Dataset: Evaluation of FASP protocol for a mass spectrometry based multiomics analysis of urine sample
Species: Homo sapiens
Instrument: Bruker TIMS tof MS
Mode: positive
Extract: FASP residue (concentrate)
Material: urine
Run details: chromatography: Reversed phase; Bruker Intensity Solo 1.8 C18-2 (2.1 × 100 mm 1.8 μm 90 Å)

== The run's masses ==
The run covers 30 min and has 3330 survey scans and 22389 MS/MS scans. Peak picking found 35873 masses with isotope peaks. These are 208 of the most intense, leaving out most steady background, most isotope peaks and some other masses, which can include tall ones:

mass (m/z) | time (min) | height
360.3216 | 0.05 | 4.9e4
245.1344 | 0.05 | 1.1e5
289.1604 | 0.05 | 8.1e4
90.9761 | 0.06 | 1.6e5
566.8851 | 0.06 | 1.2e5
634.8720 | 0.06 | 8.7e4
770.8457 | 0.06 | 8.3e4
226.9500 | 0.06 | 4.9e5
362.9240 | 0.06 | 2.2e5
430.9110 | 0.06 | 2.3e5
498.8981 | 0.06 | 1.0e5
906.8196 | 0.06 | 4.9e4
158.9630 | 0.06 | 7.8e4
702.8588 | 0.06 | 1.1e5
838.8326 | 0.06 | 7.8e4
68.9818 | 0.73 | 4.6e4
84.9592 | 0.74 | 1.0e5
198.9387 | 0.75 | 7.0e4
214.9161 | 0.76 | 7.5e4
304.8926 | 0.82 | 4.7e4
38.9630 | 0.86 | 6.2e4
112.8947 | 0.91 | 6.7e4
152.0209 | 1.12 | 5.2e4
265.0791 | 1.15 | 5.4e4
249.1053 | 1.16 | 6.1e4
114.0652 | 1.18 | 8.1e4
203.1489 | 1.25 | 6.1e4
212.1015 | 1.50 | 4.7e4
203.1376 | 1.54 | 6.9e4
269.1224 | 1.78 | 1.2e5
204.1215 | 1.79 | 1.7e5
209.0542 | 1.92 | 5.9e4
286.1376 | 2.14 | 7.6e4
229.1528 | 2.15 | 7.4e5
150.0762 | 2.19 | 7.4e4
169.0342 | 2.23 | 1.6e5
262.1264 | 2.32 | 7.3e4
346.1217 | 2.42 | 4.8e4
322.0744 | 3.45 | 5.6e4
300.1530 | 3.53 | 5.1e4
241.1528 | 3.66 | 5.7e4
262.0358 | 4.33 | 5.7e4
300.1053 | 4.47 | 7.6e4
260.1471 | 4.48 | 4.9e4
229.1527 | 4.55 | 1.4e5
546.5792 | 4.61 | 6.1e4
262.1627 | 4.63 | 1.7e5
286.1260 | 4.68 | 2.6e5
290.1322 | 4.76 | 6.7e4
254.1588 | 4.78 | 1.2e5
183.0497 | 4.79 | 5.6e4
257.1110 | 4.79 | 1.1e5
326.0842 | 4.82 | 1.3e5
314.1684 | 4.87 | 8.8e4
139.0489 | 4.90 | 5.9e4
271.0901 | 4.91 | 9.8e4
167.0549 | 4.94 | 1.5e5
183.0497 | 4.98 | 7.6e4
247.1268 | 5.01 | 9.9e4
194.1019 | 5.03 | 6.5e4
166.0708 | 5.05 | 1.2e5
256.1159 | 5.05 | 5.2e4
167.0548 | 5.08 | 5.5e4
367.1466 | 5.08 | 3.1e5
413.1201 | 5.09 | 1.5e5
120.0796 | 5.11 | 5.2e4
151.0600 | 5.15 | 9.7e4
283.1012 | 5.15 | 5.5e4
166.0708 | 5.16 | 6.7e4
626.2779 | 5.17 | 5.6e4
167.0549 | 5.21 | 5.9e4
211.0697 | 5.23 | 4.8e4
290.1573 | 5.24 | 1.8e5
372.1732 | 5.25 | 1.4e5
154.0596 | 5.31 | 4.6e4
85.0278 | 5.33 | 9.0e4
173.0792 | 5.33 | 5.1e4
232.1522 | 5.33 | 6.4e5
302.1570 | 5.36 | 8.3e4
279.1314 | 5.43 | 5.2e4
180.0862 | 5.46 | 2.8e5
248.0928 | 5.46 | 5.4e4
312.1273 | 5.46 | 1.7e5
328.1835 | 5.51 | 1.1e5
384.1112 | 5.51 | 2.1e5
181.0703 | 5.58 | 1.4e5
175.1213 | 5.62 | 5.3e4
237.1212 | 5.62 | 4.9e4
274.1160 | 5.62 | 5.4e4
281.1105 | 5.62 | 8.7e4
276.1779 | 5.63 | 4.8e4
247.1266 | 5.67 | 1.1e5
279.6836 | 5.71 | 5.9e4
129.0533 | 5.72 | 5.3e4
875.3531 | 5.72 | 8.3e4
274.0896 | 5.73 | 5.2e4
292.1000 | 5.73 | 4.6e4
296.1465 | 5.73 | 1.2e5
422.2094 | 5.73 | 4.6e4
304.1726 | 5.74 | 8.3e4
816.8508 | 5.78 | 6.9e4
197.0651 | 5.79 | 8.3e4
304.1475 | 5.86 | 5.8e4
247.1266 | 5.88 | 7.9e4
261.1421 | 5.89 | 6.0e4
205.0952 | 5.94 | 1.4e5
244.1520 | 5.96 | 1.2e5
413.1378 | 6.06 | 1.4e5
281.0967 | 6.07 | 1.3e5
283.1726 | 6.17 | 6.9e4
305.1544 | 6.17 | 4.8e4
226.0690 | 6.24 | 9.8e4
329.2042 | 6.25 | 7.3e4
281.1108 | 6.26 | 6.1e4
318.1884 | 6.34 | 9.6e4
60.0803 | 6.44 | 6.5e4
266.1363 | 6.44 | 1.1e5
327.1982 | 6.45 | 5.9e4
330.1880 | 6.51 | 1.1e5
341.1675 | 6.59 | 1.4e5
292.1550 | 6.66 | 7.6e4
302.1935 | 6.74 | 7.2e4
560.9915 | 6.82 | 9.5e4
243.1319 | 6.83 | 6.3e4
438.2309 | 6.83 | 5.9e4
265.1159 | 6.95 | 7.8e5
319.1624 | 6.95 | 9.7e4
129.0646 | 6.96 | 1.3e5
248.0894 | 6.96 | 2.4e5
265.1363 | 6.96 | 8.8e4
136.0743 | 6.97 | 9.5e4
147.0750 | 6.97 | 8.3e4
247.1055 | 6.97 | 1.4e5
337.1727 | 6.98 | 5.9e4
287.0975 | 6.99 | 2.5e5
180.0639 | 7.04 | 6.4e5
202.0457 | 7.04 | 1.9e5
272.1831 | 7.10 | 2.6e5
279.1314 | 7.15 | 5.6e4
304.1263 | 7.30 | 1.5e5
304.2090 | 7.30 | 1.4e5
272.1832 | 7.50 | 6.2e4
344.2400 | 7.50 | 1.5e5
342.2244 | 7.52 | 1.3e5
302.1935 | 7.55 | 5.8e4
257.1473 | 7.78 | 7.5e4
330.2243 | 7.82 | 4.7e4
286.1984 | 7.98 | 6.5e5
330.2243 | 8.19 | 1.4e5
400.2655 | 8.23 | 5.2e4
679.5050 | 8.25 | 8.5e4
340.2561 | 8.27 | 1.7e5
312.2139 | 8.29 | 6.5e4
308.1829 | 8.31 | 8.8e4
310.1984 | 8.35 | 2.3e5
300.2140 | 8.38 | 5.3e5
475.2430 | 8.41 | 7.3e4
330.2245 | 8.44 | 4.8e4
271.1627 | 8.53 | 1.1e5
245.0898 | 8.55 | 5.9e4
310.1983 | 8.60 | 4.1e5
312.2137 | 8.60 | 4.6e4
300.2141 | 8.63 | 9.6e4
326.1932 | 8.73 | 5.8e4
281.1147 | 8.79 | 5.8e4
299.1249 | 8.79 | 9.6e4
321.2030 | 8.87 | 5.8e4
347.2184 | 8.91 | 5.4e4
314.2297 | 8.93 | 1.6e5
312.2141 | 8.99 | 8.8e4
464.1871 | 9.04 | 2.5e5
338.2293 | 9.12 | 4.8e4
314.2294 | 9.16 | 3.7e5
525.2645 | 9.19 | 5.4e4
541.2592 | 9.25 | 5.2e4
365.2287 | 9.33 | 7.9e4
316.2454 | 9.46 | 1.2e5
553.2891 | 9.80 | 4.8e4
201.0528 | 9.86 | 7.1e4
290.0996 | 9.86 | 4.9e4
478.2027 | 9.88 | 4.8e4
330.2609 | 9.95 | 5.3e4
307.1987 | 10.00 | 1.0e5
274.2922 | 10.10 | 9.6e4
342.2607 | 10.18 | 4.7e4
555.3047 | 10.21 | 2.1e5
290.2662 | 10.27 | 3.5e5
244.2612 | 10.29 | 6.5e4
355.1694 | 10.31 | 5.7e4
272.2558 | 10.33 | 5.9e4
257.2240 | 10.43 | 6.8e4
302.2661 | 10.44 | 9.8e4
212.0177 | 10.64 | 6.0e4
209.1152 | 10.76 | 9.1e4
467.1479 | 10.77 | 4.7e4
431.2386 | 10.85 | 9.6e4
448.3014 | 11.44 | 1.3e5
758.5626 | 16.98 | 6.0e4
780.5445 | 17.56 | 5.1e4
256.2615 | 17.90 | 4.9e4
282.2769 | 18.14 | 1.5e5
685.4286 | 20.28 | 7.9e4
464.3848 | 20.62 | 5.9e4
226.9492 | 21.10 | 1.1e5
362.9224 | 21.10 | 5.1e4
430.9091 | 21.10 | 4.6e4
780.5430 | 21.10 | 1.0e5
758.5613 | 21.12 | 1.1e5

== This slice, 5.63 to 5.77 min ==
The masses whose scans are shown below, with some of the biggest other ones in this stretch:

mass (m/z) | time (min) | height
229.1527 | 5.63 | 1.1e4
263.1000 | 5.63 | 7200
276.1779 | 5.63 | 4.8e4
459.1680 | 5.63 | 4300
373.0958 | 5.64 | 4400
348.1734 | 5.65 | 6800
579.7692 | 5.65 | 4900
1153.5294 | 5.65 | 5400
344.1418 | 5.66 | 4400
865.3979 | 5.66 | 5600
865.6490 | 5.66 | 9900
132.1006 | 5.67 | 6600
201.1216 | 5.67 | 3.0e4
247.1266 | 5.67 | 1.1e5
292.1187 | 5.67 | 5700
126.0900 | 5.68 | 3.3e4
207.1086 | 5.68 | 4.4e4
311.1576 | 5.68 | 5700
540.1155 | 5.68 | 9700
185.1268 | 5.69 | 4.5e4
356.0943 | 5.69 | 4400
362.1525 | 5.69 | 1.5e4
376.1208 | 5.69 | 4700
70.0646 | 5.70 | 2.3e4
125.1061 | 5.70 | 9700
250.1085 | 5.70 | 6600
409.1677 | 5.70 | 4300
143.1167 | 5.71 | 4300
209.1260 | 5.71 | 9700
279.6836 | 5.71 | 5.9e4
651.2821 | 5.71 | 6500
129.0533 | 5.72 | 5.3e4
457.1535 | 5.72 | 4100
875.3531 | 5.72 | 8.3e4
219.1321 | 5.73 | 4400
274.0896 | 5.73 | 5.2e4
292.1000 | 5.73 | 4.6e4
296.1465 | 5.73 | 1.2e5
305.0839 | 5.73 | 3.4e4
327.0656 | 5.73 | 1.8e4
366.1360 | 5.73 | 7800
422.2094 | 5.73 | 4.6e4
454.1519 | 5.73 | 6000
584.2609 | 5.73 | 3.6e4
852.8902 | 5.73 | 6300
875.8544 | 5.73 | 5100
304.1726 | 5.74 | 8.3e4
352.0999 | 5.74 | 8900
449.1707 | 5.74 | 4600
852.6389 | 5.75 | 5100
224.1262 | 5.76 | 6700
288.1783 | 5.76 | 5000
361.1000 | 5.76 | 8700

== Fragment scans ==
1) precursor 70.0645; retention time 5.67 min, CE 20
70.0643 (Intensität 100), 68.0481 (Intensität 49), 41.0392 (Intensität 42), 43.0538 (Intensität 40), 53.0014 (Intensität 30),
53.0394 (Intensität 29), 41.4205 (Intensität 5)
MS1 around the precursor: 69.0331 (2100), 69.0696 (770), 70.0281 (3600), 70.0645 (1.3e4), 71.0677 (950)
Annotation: The ion is C4H8N+. Possibly formed in the source.

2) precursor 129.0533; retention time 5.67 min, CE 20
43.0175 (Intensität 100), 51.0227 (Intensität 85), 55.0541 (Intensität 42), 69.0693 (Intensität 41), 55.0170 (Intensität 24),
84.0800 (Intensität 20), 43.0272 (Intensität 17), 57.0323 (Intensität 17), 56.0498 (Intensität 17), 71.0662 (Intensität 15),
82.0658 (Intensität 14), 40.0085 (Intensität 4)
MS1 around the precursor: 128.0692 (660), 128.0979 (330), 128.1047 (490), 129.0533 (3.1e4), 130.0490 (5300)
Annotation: Mass differences fit C2H2O3 to 55.0541. By mass alone: 69.0693 C5H9+, 55.0541 C4H7+, 55.0170 C3H3O+, 51.0227 C4H3+, 43.0175 C2H3O+.

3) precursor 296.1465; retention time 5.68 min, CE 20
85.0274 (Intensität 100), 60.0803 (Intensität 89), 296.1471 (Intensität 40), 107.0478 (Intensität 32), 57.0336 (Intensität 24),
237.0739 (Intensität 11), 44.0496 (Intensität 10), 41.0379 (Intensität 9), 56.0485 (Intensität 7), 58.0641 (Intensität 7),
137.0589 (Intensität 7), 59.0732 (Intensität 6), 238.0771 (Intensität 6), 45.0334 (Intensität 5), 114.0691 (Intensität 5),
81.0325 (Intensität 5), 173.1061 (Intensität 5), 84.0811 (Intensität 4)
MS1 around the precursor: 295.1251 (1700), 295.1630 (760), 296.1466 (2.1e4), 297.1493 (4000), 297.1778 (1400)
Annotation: The ion is C15H22NO5+. Confidence 1.00. Class: Fatty Acyls.
Structure candidates for C15H21NO5 [M+H]+, most likely first:
- 4-hydroxyphenylacetoylcarnitine, C[N+](C)(C)CC(CC(=O)[O-])OC(=O)Cc1ccc(O)cc1, p=27%
- C[N+](C)(C)CC(CC(=O)[O-])OC(=O)Cc1cccc(O)c1 (in silico), p=3%
- none of these, p=70%
Assigned peaks:
- 41.0379 = C3H5+
- 44.0496 = C2H6N+
- 45.0334 = C2H5O+
- 56.0485 = C3H6N+
- 57.0336 = C3H5O+
- 58.0641 = C3H8N+
- 60.0803 = C3H10N+
- 81.0325 = C5H5O+
- 84.0811 = C5H10N+
- 85.0274 = C4H5O2+
- 107.0478 = C7H7O+
- 137.0589 = C8H9O2+
- 237.0739 = C12H13O5+ (C3H9N lost)
- 296.1471 = precursor

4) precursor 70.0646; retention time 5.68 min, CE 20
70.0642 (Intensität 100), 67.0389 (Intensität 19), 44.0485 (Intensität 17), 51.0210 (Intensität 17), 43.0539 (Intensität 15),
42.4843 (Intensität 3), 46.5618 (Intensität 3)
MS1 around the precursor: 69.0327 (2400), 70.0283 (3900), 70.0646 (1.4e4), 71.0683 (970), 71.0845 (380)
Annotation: The ion is C4H8N+. Possibly formed in the source.

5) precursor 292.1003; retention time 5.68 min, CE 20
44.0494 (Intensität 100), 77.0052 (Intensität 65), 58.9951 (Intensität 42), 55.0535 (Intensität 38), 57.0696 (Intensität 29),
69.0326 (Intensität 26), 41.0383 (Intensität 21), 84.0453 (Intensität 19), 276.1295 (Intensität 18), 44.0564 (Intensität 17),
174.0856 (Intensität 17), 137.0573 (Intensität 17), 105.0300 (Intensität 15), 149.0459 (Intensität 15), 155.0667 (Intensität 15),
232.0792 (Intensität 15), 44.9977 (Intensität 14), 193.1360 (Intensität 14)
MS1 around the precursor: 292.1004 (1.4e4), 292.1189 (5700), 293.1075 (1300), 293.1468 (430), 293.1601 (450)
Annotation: Ion formula probably C11H18NO8+. Another ion of the same compound would help confirm this. Confidence 0.73.
Assigned peaks:
- 41.0383 = C3H5+
- 44.0494 = C2H6N+
- 44.9977 = CHO2+
- 55.0535 = C4H7+
- 57.0696 = C4H9+
- 69.0326 = C4H5O+
- 149.0459 = C8H7NO2+•
- 232.0792 = C9H14NO6+ (C2H4O2 lost)

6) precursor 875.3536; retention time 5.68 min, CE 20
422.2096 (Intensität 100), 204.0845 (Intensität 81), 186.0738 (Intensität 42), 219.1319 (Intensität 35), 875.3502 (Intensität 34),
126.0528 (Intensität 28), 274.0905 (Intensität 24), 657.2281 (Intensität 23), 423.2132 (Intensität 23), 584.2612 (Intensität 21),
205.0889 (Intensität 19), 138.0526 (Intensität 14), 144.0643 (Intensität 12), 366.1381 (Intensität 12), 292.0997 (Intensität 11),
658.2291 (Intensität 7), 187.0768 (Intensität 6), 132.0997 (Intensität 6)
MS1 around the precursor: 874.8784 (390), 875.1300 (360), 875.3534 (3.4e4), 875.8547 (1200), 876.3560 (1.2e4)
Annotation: Ion formula probably C34H59N4O22+. Confidence 0.58.
Assigned peaks:
- 126.0528 = C4H6N4O+•
- 138.0526 = C5H6N4O+•
- 144.0643 = C6H10NO3+
- 186.0738 = C8H12NO4+
- 204.0845 = C8H14NO5+
- 219.1319 = C9H19N2O4+
- 274.0905 = C11H16NO7+
- 292.0997 = C11H18NO8+
- 366.1381 = C29H18+•
- 584.2612 = C23H42N3O14+
- 875.3502 = precursor

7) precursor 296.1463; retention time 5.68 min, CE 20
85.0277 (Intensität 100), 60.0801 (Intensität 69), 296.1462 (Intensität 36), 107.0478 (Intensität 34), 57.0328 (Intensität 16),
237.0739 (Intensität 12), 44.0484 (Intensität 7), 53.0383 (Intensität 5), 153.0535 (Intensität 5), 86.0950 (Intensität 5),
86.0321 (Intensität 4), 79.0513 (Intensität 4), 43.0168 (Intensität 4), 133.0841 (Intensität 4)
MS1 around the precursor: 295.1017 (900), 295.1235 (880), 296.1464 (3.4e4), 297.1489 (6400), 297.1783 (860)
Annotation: The ion is C15H22NO5+. Confidence 1.00. Class: Fatty Acyls.
Structure candidates for C15H21NO5 [M+H]+, most likely first:
- 4-hydroxyphenylacetoylcarnitine, C[N+](C)(C)CC(CC(=O)[O-])OC(=O)Cc1ccc(O)cc1, p=28%
- C[N+](C)(C)CC(CC(=O)[O-])OC(=O)Cc1cccc(O)c1 (in silico), p=3%
- none of these, p=69%
Assigned peaks:
- 43.0168 = C2H3O+
- 44.0484 = C2H6N+
- 53.0383 = C4H5+
- 57.0328 = C3H5O+
- 60.0801 = C3H10N+
- 85.0277 = C4H5O2+
- 86.0950 = C5H12N+
- 107.0478 = C7H7O+
- 133.0841 = C6H13O3+
- 153.0535 = C8H9O3+
- 237.0739 = C12H13O5+ (C3H9N lost)
- 296.1462 = precursor

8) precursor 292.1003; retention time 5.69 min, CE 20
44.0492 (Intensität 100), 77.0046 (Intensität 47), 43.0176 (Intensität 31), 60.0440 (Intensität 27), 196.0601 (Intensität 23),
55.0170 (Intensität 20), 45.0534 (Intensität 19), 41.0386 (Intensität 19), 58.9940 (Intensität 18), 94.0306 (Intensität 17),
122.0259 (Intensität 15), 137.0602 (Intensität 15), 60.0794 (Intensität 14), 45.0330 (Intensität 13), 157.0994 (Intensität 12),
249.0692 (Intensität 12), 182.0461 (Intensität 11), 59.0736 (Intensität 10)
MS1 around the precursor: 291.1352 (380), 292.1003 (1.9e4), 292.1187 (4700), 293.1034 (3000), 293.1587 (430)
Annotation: Comes out with scan 6, whose fragments include this mass, so it may be a piece formed before the scan. From this scan alone: Ion formula probably C11H18NO8+. Confidence 0.66.
Structure candidates for C11H17NO8 [M+H]+, most likely first:
- 5-N-Acetyl-2-deoxy-2,3-didehydro-neuraminic acid, CC(=O)NC1C(O)C=C(C(=O)O)OC1C(O)C(O)CO, p=46%
- none of these, p=54%
Assigned peaks:
- 41.0386 = C3H5+
- 43.0176 = C2H3O+
- 44.0492 = C2H6N+
- 45.0330 = C2H5O+
- 55.0170 = C3H3O+
- 60.0440 = C2H6NO+
- 60.0794 = C3H10N+

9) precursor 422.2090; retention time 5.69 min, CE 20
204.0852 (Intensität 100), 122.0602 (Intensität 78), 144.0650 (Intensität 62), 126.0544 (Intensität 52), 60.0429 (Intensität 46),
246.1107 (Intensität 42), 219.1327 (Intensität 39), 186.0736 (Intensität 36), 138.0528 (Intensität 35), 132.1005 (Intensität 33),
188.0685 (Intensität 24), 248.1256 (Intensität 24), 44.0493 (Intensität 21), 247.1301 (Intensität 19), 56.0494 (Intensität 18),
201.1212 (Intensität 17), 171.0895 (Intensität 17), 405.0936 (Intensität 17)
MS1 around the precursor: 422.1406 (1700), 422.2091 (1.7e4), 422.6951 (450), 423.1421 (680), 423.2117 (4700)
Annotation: Appears at about the same time as scan 6, whose fragments include this mass, so it may be a piece formed before the scan. From this scan alone: Mass differences fit C8H13NO5 to 219.1327. By mass alone: 144.0650 C6H10NO3+, 132.1005 C6H14NO2+, 126.0544 C6H8NO2+, 56.0494 C3H6N+, 44.0493 C2H6N+.

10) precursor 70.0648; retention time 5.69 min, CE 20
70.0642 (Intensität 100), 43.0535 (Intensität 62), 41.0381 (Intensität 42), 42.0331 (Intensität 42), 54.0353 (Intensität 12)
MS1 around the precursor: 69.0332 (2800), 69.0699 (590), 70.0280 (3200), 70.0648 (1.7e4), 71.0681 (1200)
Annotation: C4H8N+; most likely C4H7N as [M+H]+. No structure assigned. Confidence 0.95.
Structure candidates for C4H7N [M+H]+, most likely first:
- Butyronitrile, CCCC#N, p=9%
- 1-Pyrroline, C1=NCCC1, p=4%
- none of these, p=87%
Assigned peaks:
- 41.0381 = C3H5+ (CH3N lost)
- 42.0331 = C2H4N+ (C2H4 lost)
- 43.0535 = C3H7+ (HCN lost)
- 70.0642 = precursor

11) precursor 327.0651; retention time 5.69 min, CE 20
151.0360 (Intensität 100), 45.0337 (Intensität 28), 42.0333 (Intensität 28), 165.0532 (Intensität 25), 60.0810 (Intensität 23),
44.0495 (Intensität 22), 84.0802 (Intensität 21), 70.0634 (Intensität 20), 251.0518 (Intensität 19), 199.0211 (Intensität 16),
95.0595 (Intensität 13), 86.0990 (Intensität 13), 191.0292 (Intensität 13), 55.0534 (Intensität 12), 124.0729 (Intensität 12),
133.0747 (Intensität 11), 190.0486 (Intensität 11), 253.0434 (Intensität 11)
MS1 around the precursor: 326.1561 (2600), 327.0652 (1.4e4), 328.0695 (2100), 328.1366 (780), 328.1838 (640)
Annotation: Mass differences fit C6H8O6 to 151.0360. By mass alone: 133.0747 C8H9N2+, 95.0595 C5H7N2+, 84.0802 C5H10N+, 55.0534 C4H7+, 44.0495 C2H6N+, 42.0333 C2H4N+. Commonly read as 84.0802 (lysine or pipecolate immonium), though other structures fit.

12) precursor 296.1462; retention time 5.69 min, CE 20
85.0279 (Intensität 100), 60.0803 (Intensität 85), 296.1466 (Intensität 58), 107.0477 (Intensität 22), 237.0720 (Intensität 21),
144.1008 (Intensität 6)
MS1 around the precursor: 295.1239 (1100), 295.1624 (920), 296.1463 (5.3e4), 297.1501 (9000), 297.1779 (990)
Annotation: The ion is C15H22NO5+. Confidence 1.00.
Structure candidates for C15H21NO5 [M+H]+, most likely first:
- 4-hydroxyphenylacetoylcarnitine, C[N+](C)(C)CC(CC(=O)[O-])OC(=O)Cc1ccc(O)cc1, p=28%
- C[N+](C)(C)CC(CC(=O)[O-])OC(=O)Cc1cccc(O)c1 (in silico), p=3%
- none of these, p=69%
Assigned peaks:
- 60.0803 = C3H10N+
- 85.0279 = C4H5O2+
- 107.0477 = C7H7O+
- 144.1008 = C7H14NO2+
- 296.1466 = precursor

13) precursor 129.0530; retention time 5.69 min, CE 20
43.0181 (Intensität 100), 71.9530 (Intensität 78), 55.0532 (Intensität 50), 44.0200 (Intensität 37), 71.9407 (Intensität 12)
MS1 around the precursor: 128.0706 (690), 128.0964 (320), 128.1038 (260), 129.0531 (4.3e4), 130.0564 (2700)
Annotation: The ion is C6H9O3+. A better scan would help confirm this. Confidence 0.92.
Assigned peaks:
- 43.0181 = C2H3O+ (C4H6O2 lost)
- 55.0532 = C4H7+ (C2H2O3 lost)

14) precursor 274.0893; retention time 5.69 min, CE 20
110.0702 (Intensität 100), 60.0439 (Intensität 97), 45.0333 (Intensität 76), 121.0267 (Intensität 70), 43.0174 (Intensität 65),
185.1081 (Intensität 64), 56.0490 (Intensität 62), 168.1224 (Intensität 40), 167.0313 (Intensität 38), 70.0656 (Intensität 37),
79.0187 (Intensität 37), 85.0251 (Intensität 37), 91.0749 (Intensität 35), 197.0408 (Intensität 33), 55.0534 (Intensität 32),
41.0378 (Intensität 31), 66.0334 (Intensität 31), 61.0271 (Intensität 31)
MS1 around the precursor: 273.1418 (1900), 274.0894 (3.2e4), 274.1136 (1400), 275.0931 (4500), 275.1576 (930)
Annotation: Comes out with scan 6, which has this ion among its fragments, so it may be a piece broken off in the ion source. Without that clue: Ion formula probably C11H16NO7+.

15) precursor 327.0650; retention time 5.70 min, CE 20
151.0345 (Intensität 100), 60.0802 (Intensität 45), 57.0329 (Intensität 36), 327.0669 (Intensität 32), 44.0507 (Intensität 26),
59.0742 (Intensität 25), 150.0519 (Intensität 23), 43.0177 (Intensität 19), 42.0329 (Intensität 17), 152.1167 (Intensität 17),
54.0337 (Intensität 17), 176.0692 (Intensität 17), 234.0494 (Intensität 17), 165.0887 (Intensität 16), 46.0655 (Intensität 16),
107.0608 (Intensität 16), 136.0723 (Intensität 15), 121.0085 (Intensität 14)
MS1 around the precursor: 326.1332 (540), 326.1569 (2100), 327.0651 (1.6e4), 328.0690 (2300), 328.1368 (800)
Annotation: Ion formula probably C12H16NaO9+. A better scan would help confirm this. Much of the strong signal is not assigned to this ion.

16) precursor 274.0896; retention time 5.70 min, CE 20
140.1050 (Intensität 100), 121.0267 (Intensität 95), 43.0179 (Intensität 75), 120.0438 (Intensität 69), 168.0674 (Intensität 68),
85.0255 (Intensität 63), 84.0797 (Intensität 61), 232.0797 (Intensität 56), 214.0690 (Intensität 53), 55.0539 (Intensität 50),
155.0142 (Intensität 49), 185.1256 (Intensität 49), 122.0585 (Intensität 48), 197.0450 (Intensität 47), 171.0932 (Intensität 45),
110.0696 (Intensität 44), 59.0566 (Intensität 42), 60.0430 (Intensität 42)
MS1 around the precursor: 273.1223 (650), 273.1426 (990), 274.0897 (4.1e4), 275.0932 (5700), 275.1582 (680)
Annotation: Appears at about the same time as scan 6, whose fragments include this mass, so it may be a piece broken off in the ion source. Going by this scan only: Ion formula probably C11H16NO7+. Confidence 0.66.
Structure candidates for C11H17NO8 [M+H-H2O]+, most likely first:
- 5-N-Acetyl-2-deoxy-2,3-didehydro-neuraminic acid, CC(=O)NC1C(O)C=C(C(=O)O)OC1C(O)C(O)CO, p=23%
- none of these, p=77%
Assigned peaks:
- 43.0179 = C2H3O+
- 55.0539 = C4H7+
- 60.0430 = C2H6NO+
- 84.0797 = C5H10N+
- 120.0438 = C7H6NO+
- 121.0267 = C7H5O2+
- 122.0585 = C7H8NO+
- 140.1050 = C8H14NO+
- 214.0690 = C9H12NO5+ (C2H4O2 lost)
- 232.0797 = C9H14NO6+ (C2H2O lost)

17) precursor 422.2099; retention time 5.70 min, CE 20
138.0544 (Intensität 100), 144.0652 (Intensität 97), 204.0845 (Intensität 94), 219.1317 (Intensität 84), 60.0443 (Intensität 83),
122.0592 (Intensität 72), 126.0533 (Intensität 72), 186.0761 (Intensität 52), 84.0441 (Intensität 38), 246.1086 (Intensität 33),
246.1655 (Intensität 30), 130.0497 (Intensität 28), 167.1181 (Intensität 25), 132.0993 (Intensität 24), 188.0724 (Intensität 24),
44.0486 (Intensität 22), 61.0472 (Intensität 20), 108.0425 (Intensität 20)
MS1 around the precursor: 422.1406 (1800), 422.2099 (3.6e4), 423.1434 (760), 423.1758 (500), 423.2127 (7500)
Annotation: Comes out with scan 6, which has this ion among its fragments, so it may be a piece formed before the scan. Without that clue: By mass alone: 138.0544 C7H8NO2+, 122.0592 C7H8NO+, 84.0441 C4H6NO+, 60.0443 C2H6NO+. Commonly read as 84.0441 (glutamate or glutamine fragment), though other structures fit.

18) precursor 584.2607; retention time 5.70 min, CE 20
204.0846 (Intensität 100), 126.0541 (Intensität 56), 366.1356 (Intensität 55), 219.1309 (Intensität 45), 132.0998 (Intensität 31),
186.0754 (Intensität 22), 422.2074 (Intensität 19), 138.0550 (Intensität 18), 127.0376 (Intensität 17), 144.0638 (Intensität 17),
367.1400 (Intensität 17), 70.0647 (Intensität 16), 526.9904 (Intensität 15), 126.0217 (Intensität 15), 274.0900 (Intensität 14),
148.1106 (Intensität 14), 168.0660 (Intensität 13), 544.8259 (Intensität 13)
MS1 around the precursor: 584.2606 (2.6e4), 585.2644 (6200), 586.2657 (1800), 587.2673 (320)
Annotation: Comes out with scan 6, whose fragments include this mass, so it may be a piece formed before the scan. Going by this scan only: Ion formula probably C23H42N3O14+. Confidence 0.56.
Assigned peaks:
- 70.0647 = C4H8N+
- 126.0541 = C6H8NO2+
- 127.0376 = C6H7O3+
- 144.0638 = C6H10NO3+
- 148.1106 = C10H14N+
- 168.0660 = C11H8N2+•
- 186.0754 = C8H12NO4+
- 204.0846 = C8H14NO5+
- 274.0900 = C11H16NO7+
- 366.1356 = C14H24NO10+

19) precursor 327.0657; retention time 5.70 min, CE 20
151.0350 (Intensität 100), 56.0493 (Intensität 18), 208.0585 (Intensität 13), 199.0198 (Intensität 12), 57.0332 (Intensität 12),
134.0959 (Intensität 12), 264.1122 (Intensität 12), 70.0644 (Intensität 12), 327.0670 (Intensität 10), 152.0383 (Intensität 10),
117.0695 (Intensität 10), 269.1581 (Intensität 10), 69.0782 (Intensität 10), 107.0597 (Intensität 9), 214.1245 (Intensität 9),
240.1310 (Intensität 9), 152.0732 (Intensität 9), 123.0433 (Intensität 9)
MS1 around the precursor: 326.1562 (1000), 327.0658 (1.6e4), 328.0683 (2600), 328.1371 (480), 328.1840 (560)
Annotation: Mass differences fit C6H8O6 to 151.0350. By mass alone: 134.0959 C9H12N+, 123.0433 C7H7O2+, 117.0695 C9H9+, 107.0597 C6H7N2+, 70.0644 C4H8N+, 57.0332 C3H5O+, 56.0493 C3H6N+.

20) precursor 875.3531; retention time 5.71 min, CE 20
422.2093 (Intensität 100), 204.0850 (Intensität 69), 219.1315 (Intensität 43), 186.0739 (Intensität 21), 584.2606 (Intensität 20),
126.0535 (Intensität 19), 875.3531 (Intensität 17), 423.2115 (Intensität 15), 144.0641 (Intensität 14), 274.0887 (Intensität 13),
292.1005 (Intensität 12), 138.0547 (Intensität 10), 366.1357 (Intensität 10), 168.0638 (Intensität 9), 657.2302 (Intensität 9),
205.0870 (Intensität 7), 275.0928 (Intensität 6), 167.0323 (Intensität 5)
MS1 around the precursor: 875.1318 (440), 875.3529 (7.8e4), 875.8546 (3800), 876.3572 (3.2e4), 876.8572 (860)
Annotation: Ion formula probably C34H59N4O22+. Confidence 0.58.
Assigned peaks:
- 126.0535 = C6H8NO2+
- 138.0547 = C7H8NO2+
- 144.0641 = C6H10NO3+
- 167.0323 = C8H7O4+
- 168.0638 = C8H10NO3+
- 186.0739 = C8H12NO4+
- 204.0850 = C8H14NO5+
- 219.1315 = C9H19N2O4+
- 274.0887 = C9H14N4O6+•
- 292.1005 = C11H18NO8+
- 584.2606 = C23H42N3O14+
- 657.2302 = C25H41N2O18+
- 875.3531 = precursor

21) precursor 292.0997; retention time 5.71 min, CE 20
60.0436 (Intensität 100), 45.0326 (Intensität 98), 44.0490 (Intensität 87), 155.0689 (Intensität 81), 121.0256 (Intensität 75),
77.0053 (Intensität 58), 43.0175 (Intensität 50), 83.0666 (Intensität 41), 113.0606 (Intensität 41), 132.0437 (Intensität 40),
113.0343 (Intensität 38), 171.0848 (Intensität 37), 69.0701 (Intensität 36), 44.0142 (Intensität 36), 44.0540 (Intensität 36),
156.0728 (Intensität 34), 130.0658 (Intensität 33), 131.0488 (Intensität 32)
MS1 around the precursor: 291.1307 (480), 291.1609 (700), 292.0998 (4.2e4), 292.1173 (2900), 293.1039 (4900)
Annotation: Comes out with scan 6, which has this ion among its fragments, so it may be a piece broken off in the ion source. From this scan alone: Ion formula probably C11H18NO8+.

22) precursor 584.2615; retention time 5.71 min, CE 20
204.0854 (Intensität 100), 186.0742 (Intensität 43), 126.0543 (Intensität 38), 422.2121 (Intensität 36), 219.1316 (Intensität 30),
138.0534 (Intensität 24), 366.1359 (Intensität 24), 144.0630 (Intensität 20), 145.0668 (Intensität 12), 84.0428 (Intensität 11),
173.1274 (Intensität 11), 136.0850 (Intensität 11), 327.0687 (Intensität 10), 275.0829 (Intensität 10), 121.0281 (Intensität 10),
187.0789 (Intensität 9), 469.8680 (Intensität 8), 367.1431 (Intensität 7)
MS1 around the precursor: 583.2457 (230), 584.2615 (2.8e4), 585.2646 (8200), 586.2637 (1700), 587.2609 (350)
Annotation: Elutes with scan 6, whose fragments include this mass, so it may be a piece formed before the scan. From this scan alone: Mass differences fit C6H10O5 to 422.2121. By mass alone: 173.1274 C8H17N2O2+, 126.0543 C6H8NO2+.

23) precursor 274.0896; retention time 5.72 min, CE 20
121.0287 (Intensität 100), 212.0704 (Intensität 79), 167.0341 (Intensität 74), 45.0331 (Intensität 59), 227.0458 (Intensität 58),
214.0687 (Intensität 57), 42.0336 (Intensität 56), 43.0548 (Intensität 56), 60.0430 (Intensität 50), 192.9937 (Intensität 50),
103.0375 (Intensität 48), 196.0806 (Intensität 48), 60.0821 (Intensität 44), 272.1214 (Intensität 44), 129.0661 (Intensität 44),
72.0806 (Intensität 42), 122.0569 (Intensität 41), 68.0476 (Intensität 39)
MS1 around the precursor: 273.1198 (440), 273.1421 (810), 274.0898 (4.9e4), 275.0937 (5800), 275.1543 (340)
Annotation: Appears at about the same time as scan 6, which has this ion among its fragments, so it may be a piece broken off in the ion source. Going by this scan only: Ion formula probably C11H16NO7+.

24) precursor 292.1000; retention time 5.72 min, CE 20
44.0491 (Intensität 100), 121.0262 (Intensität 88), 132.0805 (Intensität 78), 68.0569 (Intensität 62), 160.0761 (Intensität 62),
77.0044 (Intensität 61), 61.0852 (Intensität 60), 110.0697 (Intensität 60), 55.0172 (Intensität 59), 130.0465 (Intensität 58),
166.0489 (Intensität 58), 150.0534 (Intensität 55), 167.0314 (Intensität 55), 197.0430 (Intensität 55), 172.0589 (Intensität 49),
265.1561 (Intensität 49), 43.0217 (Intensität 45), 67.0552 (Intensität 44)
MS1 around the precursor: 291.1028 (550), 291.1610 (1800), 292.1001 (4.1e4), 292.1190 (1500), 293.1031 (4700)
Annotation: Appears at about the same time as scan 6, whose fragments include this mass, so it may be a piece formed before the scan. Going by this scan only: The ion is C11H18NO8+.

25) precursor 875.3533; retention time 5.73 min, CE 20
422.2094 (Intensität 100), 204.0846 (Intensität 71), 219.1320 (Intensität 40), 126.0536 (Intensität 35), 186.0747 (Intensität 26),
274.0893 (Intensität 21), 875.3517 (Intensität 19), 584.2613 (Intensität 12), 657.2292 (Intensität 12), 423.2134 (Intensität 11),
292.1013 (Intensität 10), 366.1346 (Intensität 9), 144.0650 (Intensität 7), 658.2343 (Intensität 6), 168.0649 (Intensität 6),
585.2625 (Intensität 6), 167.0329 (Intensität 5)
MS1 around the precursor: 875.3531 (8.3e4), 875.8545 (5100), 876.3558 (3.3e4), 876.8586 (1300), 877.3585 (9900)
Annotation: Ion formula probably C34H59N4O22+. Confidence 0.58.
Assigned peaks:
- 126.0536 = C6H8NO2+
- 144.0650 = C6H10NO3+
- 167.0329 = C8H7O4+
- 168.0649 = C8H10NO3+
- 186.0747 = C8H12NO4+
- 204.0846 = C8H14NO5+
- 219.1320 = C9H19N2O4+
- 274.0893 = C11H16NO7+
- 292.1013 = C11H18NO8+
- 584.2613 = C23H42N3O14+
- 657.2292 = C25H41N2O18+
- 658.2343 = C22H44NO21+
- 875.3517 = precursor

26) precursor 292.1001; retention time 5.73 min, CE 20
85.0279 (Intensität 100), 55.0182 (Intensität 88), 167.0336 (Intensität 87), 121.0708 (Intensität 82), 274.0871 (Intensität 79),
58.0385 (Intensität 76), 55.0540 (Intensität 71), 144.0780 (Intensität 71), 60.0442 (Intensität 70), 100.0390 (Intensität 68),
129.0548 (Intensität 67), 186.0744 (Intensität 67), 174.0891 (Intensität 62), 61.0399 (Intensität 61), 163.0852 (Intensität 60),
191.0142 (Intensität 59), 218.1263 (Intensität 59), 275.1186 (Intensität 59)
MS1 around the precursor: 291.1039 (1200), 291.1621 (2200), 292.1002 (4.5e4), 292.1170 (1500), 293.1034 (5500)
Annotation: Elutes with scan 6, whose fragments include this mass, so it may be a piece formed before the scan. Going by this scan only: The ion is C11H18NO8+.

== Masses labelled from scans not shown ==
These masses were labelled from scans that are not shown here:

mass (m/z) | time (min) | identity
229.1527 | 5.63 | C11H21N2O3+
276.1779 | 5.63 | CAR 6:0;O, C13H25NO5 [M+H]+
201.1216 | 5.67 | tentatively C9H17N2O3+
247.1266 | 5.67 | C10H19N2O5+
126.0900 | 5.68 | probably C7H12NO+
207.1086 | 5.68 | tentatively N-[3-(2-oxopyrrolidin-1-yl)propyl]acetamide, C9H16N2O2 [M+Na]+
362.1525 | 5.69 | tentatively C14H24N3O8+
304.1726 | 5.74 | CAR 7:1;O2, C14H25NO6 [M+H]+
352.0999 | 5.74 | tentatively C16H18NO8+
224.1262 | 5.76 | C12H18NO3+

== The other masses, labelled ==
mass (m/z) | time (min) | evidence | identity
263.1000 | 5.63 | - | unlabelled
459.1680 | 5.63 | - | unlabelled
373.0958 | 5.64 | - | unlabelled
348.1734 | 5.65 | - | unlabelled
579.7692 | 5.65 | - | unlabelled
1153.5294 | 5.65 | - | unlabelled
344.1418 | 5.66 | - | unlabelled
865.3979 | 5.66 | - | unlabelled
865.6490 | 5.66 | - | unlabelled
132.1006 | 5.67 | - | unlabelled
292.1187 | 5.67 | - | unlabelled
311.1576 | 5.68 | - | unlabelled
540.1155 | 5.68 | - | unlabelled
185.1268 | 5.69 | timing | probably [M+H]+ of the molecule that gives 207.1086 (tentatively N-[3-(2-oxopyrrolidin-1-yl)propyl]acetamide)
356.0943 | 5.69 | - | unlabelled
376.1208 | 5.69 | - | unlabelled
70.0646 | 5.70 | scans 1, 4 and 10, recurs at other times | probably C4H7N [M+H]+ (perhaps background, or a peak's tail)
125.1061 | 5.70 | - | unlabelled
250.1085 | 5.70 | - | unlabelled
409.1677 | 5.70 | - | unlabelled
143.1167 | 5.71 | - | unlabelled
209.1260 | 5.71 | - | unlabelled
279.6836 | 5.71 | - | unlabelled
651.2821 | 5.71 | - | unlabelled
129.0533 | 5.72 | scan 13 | probably C6H9O3+
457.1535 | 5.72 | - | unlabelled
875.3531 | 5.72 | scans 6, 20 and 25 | tentatively C34H59N4O22+
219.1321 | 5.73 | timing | probably an in-source fragment of the molecule that gives 875.3531 (tentatively C34H59N4O22+)
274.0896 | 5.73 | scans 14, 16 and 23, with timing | C11H16NO7+, probably an in-source fragment of the molecule that gives 875.3531 (tentatively C34H59N4O22+)
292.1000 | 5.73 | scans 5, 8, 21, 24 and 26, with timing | C11H18NO8+, probably an in-source fragment of the molecule that gives 875.3531 (tentatively C34H59N4O22+)
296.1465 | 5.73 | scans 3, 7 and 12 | C15H22NO5+
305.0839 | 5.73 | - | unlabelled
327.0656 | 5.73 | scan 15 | tentatively C12H16NaO9+ (the spectrum may be mixed)
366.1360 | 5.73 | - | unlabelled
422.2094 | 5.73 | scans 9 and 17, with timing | probably an in-source fragment of the molecule that gives 875.3531 (tentatively C34H59N4O22+)
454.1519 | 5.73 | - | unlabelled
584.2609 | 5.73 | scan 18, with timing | C23H42N3O14+, probably an in-source fragment of the molecule that gives 875.3531 (tentatively C34H59N4O22+)
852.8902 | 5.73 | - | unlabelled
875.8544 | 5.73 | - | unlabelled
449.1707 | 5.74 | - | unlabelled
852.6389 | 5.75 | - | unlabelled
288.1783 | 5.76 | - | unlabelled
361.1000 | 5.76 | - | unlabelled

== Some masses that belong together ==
- At 5.68 min, 2 masses probably come from one molecule, tentatively N-[3-(2-oxopyrrolidin-1-yl)propyl]acetamide (C9H16N2O2): 207.1086 [M+Na]+ and 185.1268 [M+H]+.